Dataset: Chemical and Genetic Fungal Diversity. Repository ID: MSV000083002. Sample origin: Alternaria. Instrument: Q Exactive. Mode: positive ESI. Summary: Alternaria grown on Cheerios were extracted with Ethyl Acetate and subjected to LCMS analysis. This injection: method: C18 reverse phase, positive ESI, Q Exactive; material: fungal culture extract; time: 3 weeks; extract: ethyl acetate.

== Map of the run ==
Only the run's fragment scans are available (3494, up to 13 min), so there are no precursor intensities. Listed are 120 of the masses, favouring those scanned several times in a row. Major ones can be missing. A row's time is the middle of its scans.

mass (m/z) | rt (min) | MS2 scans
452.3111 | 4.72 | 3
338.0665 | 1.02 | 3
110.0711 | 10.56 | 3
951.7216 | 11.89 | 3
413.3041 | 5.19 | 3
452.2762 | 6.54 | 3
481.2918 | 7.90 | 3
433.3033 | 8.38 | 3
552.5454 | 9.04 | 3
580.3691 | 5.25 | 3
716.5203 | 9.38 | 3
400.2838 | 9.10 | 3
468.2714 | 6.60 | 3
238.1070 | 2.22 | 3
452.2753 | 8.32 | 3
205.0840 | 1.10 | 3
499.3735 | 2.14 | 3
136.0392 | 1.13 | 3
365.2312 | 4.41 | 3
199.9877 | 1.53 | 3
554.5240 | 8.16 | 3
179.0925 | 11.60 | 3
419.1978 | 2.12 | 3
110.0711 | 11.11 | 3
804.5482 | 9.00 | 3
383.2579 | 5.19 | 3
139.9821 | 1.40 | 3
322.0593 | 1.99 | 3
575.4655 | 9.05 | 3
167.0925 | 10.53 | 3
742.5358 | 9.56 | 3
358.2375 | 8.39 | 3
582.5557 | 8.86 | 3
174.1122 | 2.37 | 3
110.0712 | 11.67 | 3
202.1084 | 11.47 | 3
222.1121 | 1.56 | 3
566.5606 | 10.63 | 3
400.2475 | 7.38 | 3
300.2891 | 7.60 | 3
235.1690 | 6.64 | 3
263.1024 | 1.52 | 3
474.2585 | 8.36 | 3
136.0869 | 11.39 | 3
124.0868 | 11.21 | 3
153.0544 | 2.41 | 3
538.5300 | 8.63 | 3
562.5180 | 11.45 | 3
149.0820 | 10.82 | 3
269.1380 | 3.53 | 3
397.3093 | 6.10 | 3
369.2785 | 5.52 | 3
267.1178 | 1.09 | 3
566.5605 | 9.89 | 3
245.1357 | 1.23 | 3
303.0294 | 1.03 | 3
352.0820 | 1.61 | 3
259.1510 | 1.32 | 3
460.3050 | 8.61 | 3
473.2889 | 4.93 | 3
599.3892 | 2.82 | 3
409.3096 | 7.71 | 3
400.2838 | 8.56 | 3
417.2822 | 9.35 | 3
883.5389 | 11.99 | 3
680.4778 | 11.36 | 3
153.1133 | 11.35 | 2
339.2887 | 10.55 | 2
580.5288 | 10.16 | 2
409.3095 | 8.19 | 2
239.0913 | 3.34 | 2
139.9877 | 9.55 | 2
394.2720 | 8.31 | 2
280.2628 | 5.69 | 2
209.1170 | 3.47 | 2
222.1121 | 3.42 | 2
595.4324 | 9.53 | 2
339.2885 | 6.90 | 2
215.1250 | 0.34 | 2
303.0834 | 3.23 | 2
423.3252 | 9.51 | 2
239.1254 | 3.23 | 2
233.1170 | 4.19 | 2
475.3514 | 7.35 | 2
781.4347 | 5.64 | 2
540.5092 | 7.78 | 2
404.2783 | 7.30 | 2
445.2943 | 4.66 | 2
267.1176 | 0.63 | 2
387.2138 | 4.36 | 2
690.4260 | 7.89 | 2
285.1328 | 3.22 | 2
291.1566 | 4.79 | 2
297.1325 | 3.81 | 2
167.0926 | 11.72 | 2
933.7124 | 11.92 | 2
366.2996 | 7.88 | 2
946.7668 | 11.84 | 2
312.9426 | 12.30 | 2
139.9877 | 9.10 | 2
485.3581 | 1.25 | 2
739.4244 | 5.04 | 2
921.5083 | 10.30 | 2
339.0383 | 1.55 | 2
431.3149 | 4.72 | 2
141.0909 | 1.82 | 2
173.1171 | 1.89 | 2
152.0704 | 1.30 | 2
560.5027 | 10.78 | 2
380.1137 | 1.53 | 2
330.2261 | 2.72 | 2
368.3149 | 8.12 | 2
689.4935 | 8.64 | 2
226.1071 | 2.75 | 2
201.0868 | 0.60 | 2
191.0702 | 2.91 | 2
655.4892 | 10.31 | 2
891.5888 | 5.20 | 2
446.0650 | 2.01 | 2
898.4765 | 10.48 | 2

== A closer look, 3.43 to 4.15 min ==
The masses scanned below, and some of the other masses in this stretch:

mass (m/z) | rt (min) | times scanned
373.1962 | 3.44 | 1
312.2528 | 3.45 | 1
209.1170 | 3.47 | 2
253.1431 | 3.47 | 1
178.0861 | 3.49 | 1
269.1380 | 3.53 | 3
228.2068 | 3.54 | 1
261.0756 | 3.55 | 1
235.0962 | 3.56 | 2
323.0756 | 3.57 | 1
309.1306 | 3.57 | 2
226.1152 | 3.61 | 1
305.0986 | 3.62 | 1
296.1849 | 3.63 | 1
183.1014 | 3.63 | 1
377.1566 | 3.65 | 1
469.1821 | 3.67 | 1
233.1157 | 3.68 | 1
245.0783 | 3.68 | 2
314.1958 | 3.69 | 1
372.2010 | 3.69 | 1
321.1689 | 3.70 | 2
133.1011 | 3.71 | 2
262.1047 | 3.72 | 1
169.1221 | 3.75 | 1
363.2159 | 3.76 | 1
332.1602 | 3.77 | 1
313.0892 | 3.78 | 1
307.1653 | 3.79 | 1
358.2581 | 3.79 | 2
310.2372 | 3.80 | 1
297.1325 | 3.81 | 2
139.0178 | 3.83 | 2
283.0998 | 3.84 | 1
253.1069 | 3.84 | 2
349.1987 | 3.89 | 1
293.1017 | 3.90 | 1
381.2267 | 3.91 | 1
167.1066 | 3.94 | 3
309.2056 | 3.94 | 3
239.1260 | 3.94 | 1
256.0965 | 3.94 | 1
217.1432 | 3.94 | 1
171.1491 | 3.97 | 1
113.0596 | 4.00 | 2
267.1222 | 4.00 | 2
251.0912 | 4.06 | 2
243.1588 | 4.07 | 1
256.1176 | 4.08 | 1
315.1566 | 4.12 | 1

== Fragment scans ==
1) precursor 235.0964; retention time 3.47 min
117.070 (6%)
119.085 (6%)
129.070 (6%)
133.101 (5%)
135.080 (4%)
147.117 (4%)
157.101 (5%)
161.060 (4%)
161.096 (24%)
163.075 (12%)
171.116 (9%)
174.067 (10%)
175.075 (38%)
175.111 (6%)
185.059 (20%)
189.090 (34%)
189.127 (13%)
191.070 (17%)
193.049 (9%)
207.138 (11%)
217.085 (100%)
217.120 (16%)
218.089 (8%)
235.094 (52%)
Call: Precursor loses CH2O2 to 189.090, C2H4O2 to 175.075, C2H2O3 to 161.096. By mass alone: 129.070 C10H9+, 119.085 C9H11+, 117.070 C9H9+. No confident formula. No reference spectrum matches.

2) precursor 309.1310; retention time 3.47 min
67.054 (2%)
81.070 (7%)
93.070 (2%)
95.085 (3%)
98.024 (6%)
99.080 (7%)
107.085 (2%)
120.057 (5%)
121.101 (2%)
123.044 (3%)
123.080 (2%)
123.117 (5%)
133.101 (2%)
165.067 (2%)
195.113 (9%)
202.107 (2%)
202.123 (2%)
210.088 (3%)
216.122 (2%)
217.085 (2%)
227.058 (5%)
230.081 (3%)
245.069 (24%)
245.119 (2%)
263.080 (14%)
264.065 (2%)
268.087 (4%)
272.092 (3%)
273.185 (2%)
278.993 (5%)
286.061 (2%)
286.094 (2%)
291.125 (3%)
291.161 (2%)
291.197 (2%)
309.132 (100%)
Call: Best ion formula, uncertain: C14H22NaO6+. The call may need more than this one scan.

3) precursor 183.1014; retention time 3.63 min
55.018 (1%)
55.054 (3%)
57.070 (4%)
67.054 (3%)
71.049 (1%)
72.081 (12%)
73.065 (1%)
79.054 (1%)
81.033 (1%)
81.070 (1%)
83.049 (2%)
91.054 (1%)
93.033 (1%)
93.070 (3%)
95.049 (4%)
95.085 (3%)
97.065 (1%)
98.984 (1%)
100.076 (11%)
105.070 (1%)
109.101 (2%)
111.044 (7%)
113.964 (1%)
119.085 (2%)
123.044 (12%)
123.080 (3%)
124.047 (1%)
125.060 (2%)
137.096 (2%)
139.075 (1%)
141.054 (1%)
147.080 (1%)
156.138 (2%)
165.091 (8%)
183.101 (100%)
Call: Composition C10H15O3+; not identified further. Estimated probability 0.98.
Peak assignments:
55.018 = C3H3O+
55.054 = C4H7+
57.070 = C4H9+
67.054 = C5H7+
71.049 = C4H7O+
73.065 = C4H9O+
79.054 = C6H7+
81.033 = C5H5O+
81.070 = C6H9+
83.049 = C5H7O+
91.054 = C7H7+ (loss of C3H8O3)
93.033 = C6H5O+ (loss of C4H10O2)
93.070 = C7H9+ (loss of C3H6O3)
95.049 = C6H7O+ (loss of C4H8O2)
95.085 = C7H11+ (loss of C3H4O3)
97.065 = C6H9O+ (loss of C4H6O2)
105.070 = C8H9+ (loss of C2H6O3)
109.101 = C8H13+ (loss of C2H2O3)
111.044 = C6H7O2+ (loss of C4H8O)
119.085 = C9H11+ (loss of CH2O2 + H2O)
123.044 = C7H7O2+ (loss of C3H8O)
123.080 = C8H11O+ (loss of C2H4O2)
125.060 = C7H9O2+ (loss of C3H6O)
137.096 = C9H13O+ (loss of CH2O2)
139.075 = C8H11O2+ (loss of C2H4O)
141.054 = C7H9O3+ (loss of C3H6)
147.080 = C10H11O+ (loss of 2 H2O)
165.091 = C10H13O2+ (loss of H2O)
183.101 = precursor

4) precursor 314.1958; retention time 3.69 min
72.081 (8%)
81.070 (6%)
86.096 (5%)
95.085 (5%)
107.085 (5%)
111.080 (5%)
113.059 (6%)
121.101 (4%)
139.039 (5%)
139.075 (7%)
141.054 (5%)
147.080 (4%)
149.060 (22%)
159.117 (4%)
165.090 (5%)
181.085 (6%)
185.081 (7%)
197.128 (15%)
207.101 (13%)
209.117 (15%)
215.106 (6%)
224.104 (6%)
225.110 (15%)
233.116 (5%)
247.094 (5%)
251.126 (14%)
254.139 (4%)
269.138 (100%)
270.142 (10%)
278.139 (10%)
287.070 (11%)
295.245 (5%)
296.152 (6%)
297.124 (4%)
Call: Ion C16H28NO5+, likely [M+NH4]+ of C16H24O5; structure open. Estimated probability 0.79.
Peak assignments:
81.070 = C6H9+
95.085 = C7H11+
107.085 = C8H11+
111.080 = C7H11O+
113.059 = C6H9O2+
139.039 = C7H7O3+
139.075 = C8H11O2+
141.054 = C7H9O3+
147.080 = C10H11O+
149.060 = C9H9O2+
159.117 = C12H15+
165.090 = C10H13O2+
181.085 = C10H13O3+
185.081 = C9H13O4+
209.117 = C12H17O3+
215.106 = C14H15O2+
233.116 = C14H17O3+
251.126 = C14H19O4+
254.139 = C13H20NO4+ (loss of C3H8O)
269.138 = C14H21O5+ (loss of C2H7N)

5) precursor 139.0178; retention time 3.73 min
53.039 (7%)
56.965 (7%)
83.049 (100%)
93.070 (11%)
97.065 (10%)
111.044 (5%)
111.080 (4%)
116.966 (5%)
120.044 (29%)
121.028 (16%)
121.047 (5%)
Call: No confident formula. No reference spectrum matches.

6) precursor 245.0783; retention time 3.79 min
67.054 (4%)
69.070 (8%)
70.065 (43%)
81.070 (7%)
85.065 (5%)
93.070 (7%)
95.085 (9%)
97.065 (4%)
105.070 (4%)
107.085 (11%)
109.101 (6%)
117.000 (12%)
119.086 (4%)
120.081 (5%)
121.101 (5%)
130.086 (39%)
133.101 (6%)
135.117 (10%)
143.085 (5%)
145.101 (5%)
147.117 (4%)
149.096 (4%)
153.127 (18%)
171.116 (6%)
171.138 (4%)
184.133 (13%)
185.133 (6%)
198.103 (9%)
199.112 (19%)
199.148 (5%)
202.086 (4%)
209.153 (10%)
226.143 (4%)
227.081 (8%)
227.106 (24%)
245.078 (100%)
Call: By mass alone: 149.096 C10H13O+, 145.101 C11H13+, 143.085 C11H11+, 133.101 C10H13+, 130.086 C6H12NO2+, 119.086 C9H11+, 109.101 C8H13+, 107.085 C8H11+, 105.070 C8H9+, 97.065 C6H9O+, 95.085 C7H11+, 93.070 C7H9+, 85.065 C5H9O+, 81.070 C6H9+, 70.065 C4H8N+, 69.070 C5H9+, 67.054 C5H7+. Often a marker: 70.065 (proline immonium); isomers are possible. No confident formula. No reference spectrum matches.

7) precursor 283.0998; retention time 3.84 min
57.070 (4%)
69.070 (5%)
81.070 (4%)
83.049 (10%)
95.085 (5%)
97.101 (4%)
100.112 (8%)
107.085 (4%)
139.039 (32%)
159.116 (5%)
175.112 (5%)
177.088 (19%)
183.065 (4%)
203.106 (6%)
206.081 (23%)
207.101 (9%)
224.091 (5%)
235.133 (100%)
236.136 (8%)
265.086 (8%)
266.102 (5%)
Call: By mass alone: 159.116 C12H15+, 139.039 C7H7O3+, 95.085 C7H11+, 83.049 C5H7O+. Formula candidates: C14H19O4S+ 0.49. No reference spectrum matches.

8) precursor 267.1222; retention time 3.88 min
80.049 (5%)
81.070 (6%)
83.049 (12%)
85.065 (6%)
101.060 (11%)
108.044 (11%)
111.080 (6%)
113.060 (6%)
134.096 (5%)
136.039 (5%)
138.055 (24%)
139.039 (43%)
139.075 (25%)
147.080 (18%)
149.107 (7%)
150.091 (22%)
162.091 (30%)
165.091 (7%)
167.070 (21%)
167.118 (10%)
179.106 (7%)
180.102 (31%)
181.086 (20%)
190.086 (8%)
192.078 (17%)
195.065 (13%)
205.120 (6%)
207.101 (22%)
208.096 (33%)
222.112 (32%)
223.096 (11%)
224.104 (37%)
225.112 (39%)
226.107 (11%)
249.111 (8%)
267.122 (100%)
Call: Ion C14H19O5+, likely [M+H]+ of C14H18O5; structure open. Estimated probability 0.96.
Peak assignments:
81.070 = C6H9+
83.049 = C5H7O+
85.065 = C5H9O+
101.060 = C5H9O2+
111.080 = C7H11O+
113.060 = C6H9O2+
139.039 = C7H7O3+
139.075 = C8H11O2+
147.080 = C10H11O+
165.091 = C10H13O2+
167.070 = C9H11O3+
179.106 = C11H15O2+ (loss of C3H4O3)
181.086 = C10H13O3+ (loss of C4H6O2)
192.078 = C11H12O3+•
195.065 = C10H11O4+ (loss of C4H8O)
207.101 = C12H15O3+ (loss of C2H4O2)
223.096 = C12H15O4+ (loss of C2H4O)
224.104 = C12H16O4+•
225.112 = C12H17O4+ (loss of C2H2O)
267.122 = precursor

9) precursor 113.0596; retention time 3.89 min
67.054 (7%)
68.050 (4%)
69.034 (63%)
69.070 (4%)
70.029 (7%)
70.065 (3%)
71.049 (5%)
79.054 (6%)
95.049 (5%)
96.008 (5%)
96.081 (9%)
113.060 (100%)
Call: Tentatively (Hydroxyethyl)methacrylate, C=C(C)C(=O)OCCO (C6H10O3, [M+H-H2O]+). Estimated probability 0.67.
Peak assignments:
67.054 = C5H7+ (loss of CH2O2)
69.034 = C4H5O+ (loss of C2H4O)
69.070 = C5H9+ (loss of CO2)
71.049 = C4H7O+ (loss of C2H2O)
95.049 = C6H7O+ (loss of H2O)
113.060 = precursor
Chance of each structure for C6H10O3 [M+H-H2O]+:
(Hydroxyethyl)methacrylate, C=C(C)C(=O)OCCO: 0.67
none of these: 0.33

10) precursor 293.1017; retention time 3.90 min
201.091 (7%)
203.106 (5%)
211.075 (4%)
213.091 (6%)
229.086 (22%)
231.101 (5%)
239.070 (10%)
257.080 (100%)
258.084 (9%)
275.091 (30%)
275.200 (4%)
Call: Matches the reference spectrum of Altenuene. Formula C15H16O6, ion [M+H]+, structure Oc1cc(OC)cc2c1C(=O)OC1(C)CC(O)C(O)C=C21. Class: Organoheterocyclic compounds / Benzopyrans.
Peak assignments:
201.091 = C13H13O2+ (loss of C2H4O4)
203.106 = C13H15O2+ (loss of C2H2O4)
211.075 = C14H11O2+
213.091 = C14H13O2+ (loss of CH4O4)
229.086 = C14H13O3+ (loss of CH2O2 + H2O)
231.101 = C14H15O3+ (loss of CH2O3)
239.070 = C15H11O3+ (loss of 3 H2O)
257.080 = C15H13O4+ (loss of 2 H2O)
275.091 = C15H15O5+ (loss of H2O)

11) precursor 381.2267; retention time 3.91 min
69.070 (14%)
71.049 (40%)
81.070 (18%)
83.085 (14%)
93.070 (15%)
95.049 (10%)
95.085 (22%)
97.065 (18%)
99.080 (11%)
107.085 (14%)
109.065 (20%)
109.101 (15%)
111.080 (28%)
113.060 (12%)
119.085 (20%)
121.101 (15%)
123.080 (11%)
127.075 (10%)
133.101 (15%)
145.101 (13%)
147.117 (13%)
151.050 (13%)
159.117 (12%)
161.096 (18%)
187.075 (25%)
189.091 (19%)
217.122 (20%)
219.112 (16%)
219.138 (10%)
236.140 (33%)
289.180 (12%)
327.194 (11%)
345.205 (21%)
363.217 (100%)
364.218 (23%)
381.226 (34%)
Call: Best ion formula, uncertain: C21H33O6+. Estimated probability 0.78.
Peak assignments:
69.070 = C5H9+
71.049 = C4H7O+
81.070 = C6H9+
83.085 = C6H11+
93.070 = C7H9+
95.049 = C6H7O+
95.085 = C7H11+
97.065 = C6H9O+
99.080 = C6H11O+
107.085 = C8H11+
109.065 = C7H9O+
109.101 = C8H13+
111.080 = C7H11O+
113.060 = C6H9O2+
119.085 = C9H11+
123.080 = C8H11O+
127.075 = C7H11O2+
133.101 = C10H13+
145.101 = C11H13+
147.117 = C11H15+
159.117 = C12H15+
161.096 = C11H13O+
187.075 = C12H11O2+
189.091 = C12H13O2+
217.122 = C14H17O2+
219.138 = C14H19O2+
236.140 = C14H20O3+•
289.180 = C18H25O3+ (loss of C3H8O3)
345.205 = C21H29O4+ (loss of 2 H2O)
363.217 = C21H31O5+ (loss of H2O)
381.226 = precursor

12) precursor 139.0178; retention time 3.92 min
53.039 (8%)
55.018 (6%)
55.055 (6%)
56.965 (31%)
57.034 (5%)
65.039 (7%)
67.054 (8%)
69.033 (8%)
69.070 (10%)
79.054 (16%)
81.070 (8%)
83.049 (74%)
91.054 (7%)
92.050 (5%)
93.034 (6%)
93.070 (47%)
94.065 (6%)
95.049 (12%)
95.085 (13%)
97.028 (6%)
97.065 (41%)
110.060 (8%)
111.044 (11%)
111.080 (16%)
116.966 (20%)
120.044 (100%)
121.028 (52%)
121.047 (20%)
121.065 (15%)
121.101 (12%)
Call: Reads as calcium adduct ion (CaC4H7N2O+). A better scan would help confirm this. Estimated probability 0.77.

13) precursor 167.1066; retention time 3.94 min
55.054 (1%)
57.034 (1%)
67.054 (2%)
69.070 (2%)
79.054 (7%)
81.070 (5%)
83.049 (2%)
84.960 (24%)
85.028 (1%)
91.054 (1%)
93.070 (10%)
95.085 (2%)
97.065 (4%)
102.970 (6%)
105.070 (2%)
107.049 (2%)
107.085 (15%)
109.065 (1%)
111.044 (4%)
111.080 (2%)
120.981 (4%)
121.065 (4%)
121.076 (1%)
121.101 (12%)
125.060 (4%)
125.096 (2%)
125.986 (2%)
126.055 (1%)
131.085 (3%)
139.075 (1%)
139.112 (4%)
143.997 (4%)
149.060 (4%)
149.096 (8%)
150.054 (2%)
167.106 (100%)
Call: Composition C10H15O2+; not identified further. Estimated probability 1.00.
Peak assignments:
55.054 = C4H7+
57.034 = C3H5O+
67.054 = C5H7+
69.070 = C5H9+ (loss of C5H6O2)
79.054 = C6H7+ (loss of C4H8O2)
81.070 = C6H9+ (loss of C4H6O2)
83.049 = C5H7O+ (loss of C5H8O)
85.028 = C4H5O2+ (loss of C6H10)
91.054 = C7H7+ (loss of C3H8O2)
93.070 = C7H9+ (loss of C3H6O2)
95.085 = C7H11+ (loss of C3H4O2)
97.065 = C6H9O+ (loss of C4H6O)
105.070 = C8H9+ (loss of C2H6O2)
107.049 = C7H7O+ (loss of C3H8O)
107.085 = C8H11+ (loss of C2H4O2)
109.065 = C7H9O+ (loss of C3H6O)
111.044 = C6H7O2+ (loss of C4H8)
111.080 = C7H11O+ (loss of C3H4O)
121.065 = C8H9O+ (loss of C2H6O)
125.060 = C7H9O2+ (loss of C3H6)
125.096 = C8H13O+ (loss of C2H2O)
131.085 = C10H11+ (loss of 2 H2O)
139.075 = C8H11O2+ (loss of C2H4)
139.112 = C9H15O+ (loss of CO)
149.096 = C10H13O+ (loss of H2O)
167.106 = precursor

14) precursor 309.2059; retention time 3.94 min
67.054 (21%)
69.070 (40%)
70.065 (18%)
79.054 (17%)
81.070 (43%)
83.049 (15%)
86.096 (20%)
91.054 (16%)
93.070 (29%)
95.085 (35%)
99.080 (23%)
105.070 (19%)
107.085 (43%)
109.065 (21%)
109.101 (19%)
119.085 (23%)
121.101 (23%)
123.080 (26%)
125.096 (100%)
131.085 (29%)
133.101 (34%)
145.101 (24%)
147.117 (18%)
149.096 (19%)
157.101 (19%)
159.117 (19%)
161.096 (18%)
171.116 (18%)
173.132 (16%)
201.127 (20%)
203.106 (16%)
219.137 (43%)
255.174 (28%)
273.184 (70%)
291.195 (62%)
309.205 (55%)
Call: Precursor loses H2O to 291.195, 2 H2O to 273.184, 3 H2O to 255.174. By mass alone: 173.132 C13H17+, 159.117 C12H15+, 149.096 C10H13O+, 147.117 C11H15+, 145.101 C11H13+, 133.101 C10H13+, 131.085 C10H11+, 125.096 C8H13O+, 123.080 C8H11O+, 119.085 C9H11+, 109.101 C8H13+, 109.065 C7H9O+, 107.085 C8H11+, 105.070 C8H9+, 99.080 C6H11O+, 95.085 C7H11+, 93.070 C7H9+, 91.054 C7H7+, 86.096 C5H12N+, 83.049 C5H7O+, 81.070 C6H9+, 79.054 C6H7+, 70.065 C4H8N+, 69.070 C5H9+, 67.054 C5H7+. Often a marker: 91.054 (benzyl or tropylium), 86.096 (leucine or isoleucine immonium), 70.065 (proline immonium); isomers are possible. No confident formula. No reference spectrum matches.

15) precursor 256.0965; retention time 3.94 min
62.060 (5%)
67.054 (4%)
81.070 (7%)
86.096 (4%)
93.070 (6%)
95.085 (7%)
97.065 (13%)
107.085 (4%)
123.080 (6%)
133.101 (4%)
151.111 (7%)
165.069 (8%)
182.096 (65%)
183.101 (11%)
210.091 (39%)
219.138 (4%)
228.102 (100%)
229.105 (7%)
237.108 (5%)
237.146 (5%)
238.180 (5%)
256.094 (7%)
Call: Composition C15H14NO3+; not identified further. Estimated probability 0.99.
Peak assignments:
67.054 = C5H7+
81.070 = C6H9+
93.070 = C7H9+
97.065 = C6H9O+
165.069 = C13H9+ (loss of C2H5NO3)
182.096 = C13H12N+ (loss of C2H2O3)
210.091 = C14H12NO+ (loss of CH2O2)
228.102 = C14H14NO2+ (loss of CO)
256.094 = precursor

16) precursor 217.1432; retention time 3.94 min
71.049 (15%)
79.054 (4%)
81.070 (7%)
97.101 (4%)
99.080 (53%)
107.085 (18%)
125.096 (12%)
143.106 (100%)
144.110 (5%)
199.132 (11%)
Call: Composition C11H21O4+; not identified further. Estimated probability 1.00.
Peak assignments:
71.049 = C4H7O+
79.054 = C6H7+
81.070 = C6H9+
97.101 = C7H13+
99.080 = C6H11O+
107.085 = C8H11+
125.096 = C8H13O+ (loss of C3H8O3)
143.106 = C8H15O2+ (loss of C3H6O2)
199.132 = C11H19O3+ (loss of H2O)

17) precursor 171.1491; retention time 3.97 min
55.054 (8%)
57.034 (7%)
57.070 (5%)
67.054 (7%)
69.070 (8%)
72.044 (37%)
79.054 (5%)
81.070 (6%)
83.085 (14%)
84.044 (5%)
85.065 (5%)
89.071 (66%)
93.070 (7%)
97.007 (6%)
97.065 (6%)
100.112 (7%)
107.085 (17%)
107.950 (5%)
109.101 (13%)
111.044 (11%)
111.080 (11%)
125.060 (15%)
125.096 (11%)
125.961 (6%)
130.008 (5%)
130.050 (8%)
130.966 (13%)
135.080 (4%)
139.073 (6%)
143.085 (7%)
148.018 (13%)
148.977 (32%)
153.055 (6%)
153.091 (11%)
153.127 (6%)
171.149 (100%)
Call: Ion C9H19N2O+, likely [M+H]+ of C9H18N2O; structure open. Estimated probability 0.82.
Peak assignments:
55.054 = C4H7+
57.034 = C3H5O+
57.070 = C4H9+
67.054 = C5H7+
69.070 = C5H9+
72.044 = C3H6NO+ (loss of C6H13N)
79.054 = C6H7+
81.070 = C6H9+ (loss of C3H10N2O)
83.085 = C6H11+ (loss of C3H8N2O)
84.044 = C4H6NO+ (loss of C5H13N)
85.065 = C5H9O+ (loss of C4H10N2)
89.071 = C3H9N2O+ (loss of C6H10)
93.070 = C7H9+
97.065 = C6H9O+ (loss of C3H10N2)
100.112 = C6H14N+ (loss of C3H5NO)
107.085 = C8H11+
109.101 = C8H13+ (loss of CH6N2O)
111.080 = C7H11O+ (loss of C2H8N2)
125.096 = C8H13O+ (loss of CH6N2)
171.149 = precursor

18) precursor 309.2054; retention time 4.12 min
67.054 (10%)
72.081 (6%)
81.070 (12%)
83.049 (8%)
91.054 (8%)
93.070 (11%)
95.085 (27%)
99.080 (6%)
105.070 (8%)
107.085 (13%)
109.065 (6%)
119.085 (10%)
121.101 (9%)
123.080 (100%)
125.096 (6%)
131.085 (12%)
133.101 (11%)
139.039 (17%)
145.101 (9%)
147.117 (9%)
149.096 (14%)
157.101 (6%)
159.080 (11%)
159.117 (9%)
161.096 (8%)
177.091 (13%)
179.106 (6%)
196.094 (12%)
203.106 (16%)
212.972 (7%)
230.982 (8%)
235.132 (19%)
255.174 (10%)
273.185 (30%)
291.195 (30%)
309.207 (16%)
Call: Composition C18H29O4+; not identified further. Estimated probability 1.00.
Peak assignments:
67.054 = C5H7+
81.070 = C6H9+
83.049 = C5H7O+
91.054 = C7H7+
93.070 = C7H9+
95.085 = C7H11+
99.080 = C6H11O+
105.070 = C8H9+
107.085 = C8H11+
109.065 = C7H9O+
119.085 = C9H11+
123.080 = C8H11O+
125.096 = C8H13O+
131.085 = C10H11+
133.101 = C10H13+
139.039 = C7H7O3+
145.101 = C11H13+
147.117 = C11H15+
149.096 = C10H13O+
157.101 = C12H13+
159.080 = C11H11O+
159.117 = C12H15+
161.096 = C11H13O+
177.091 = C11H13O2+
179.106 = C11H15O2+
235.132 = C14H19O3+ (loss of C4H10O)
255.174 = C18H23O+ (loss of 3 H2O)
273.185 = C18H25O2+ (loss of 2 H2O)
291.195 = C18H27O3+ (loss of H2O)
309.207 = precursor

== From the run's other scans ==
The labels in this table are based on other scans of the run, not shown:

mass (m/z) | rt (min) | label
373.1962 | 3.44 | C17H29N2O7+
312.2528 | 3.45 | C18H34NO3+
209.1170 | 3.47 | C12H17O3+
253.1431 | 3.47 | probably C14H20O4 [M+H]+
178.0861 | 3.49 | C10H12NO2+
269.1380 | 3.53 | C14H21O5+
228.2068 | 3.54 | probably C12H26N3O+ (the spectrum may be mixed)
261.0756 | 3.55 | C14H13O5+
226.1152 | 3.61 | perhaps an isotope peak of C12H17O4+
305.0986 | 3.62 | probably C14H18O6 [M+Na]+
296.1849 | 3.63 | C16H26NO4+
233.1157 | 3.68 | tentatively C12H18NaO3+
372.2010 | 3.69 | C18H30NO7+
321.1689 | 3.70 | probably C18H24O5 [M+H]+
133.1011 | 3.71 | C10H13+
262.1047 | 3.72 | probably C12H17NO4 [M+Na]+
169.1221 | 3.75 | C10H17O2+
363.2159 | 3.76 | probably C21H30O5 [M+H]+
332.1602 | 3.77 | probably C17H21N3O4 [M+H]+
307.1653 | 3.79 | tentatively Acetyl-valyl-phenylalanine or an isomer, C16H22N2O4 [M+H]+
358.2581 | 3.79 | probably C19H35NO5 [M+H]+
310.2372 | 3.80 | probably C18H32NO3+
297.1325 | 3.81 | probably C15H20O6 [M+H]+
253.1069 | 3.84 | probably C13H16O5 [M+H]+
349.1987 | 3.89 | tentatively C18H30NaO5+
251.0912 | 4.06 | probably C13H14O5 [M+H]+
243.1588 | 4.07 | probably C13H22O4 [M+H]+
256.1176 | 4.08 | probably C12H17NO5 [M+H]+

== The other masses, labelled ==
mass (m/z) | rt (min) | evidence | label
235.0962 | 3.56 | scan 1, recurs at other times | unassigned (perhaps background, or a peak's tail)
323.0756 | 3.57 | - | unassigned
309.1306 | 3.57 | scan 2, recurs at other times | tentatively C14H22NaO6+ (perhaps background, or a peak's tail)
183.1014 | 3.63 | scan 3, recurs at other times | C10H15O3+ (perhaps background, or a peak's tail)
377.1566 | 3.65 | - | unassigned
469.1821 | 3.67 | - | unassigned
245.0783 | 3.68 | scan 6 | unassigned
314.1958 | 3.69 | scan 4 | probably C16H24O5 [M+NH4]+
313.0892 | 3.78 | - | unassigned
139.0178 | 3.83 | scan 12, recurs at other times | probably a calcium adduct ion (perhaps background, or a peak's tail)
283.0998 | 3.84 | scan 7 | unassigned
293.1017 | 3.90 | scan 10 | putatively Altenuene, C15H16O6 [M+H]+
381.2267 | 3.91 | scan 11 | tentatively C21H33O6+
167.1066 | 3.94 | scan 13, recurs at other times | C10H15O2+ (perhaps background, or a peak's tail)
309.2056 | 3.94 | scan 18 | C18H29O4+
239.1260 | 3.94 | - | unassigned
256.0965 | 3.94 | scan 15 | C15H14NO3+
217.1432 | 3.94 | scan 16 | C11H21O4+
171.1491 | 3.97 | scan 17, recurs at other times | probably C9H18N2O [M+H]+ (perhaps background, or a peak's tail)
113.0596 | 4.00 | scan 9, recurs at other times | tentatively (Hydroxyethyl)methacrylate, C6H10O3 [M+H-H2O]+, usually a lab contaminant (perhaps background, or a peak's tail)
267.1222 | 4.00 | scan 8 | probably C14H18O5 [M+H]+
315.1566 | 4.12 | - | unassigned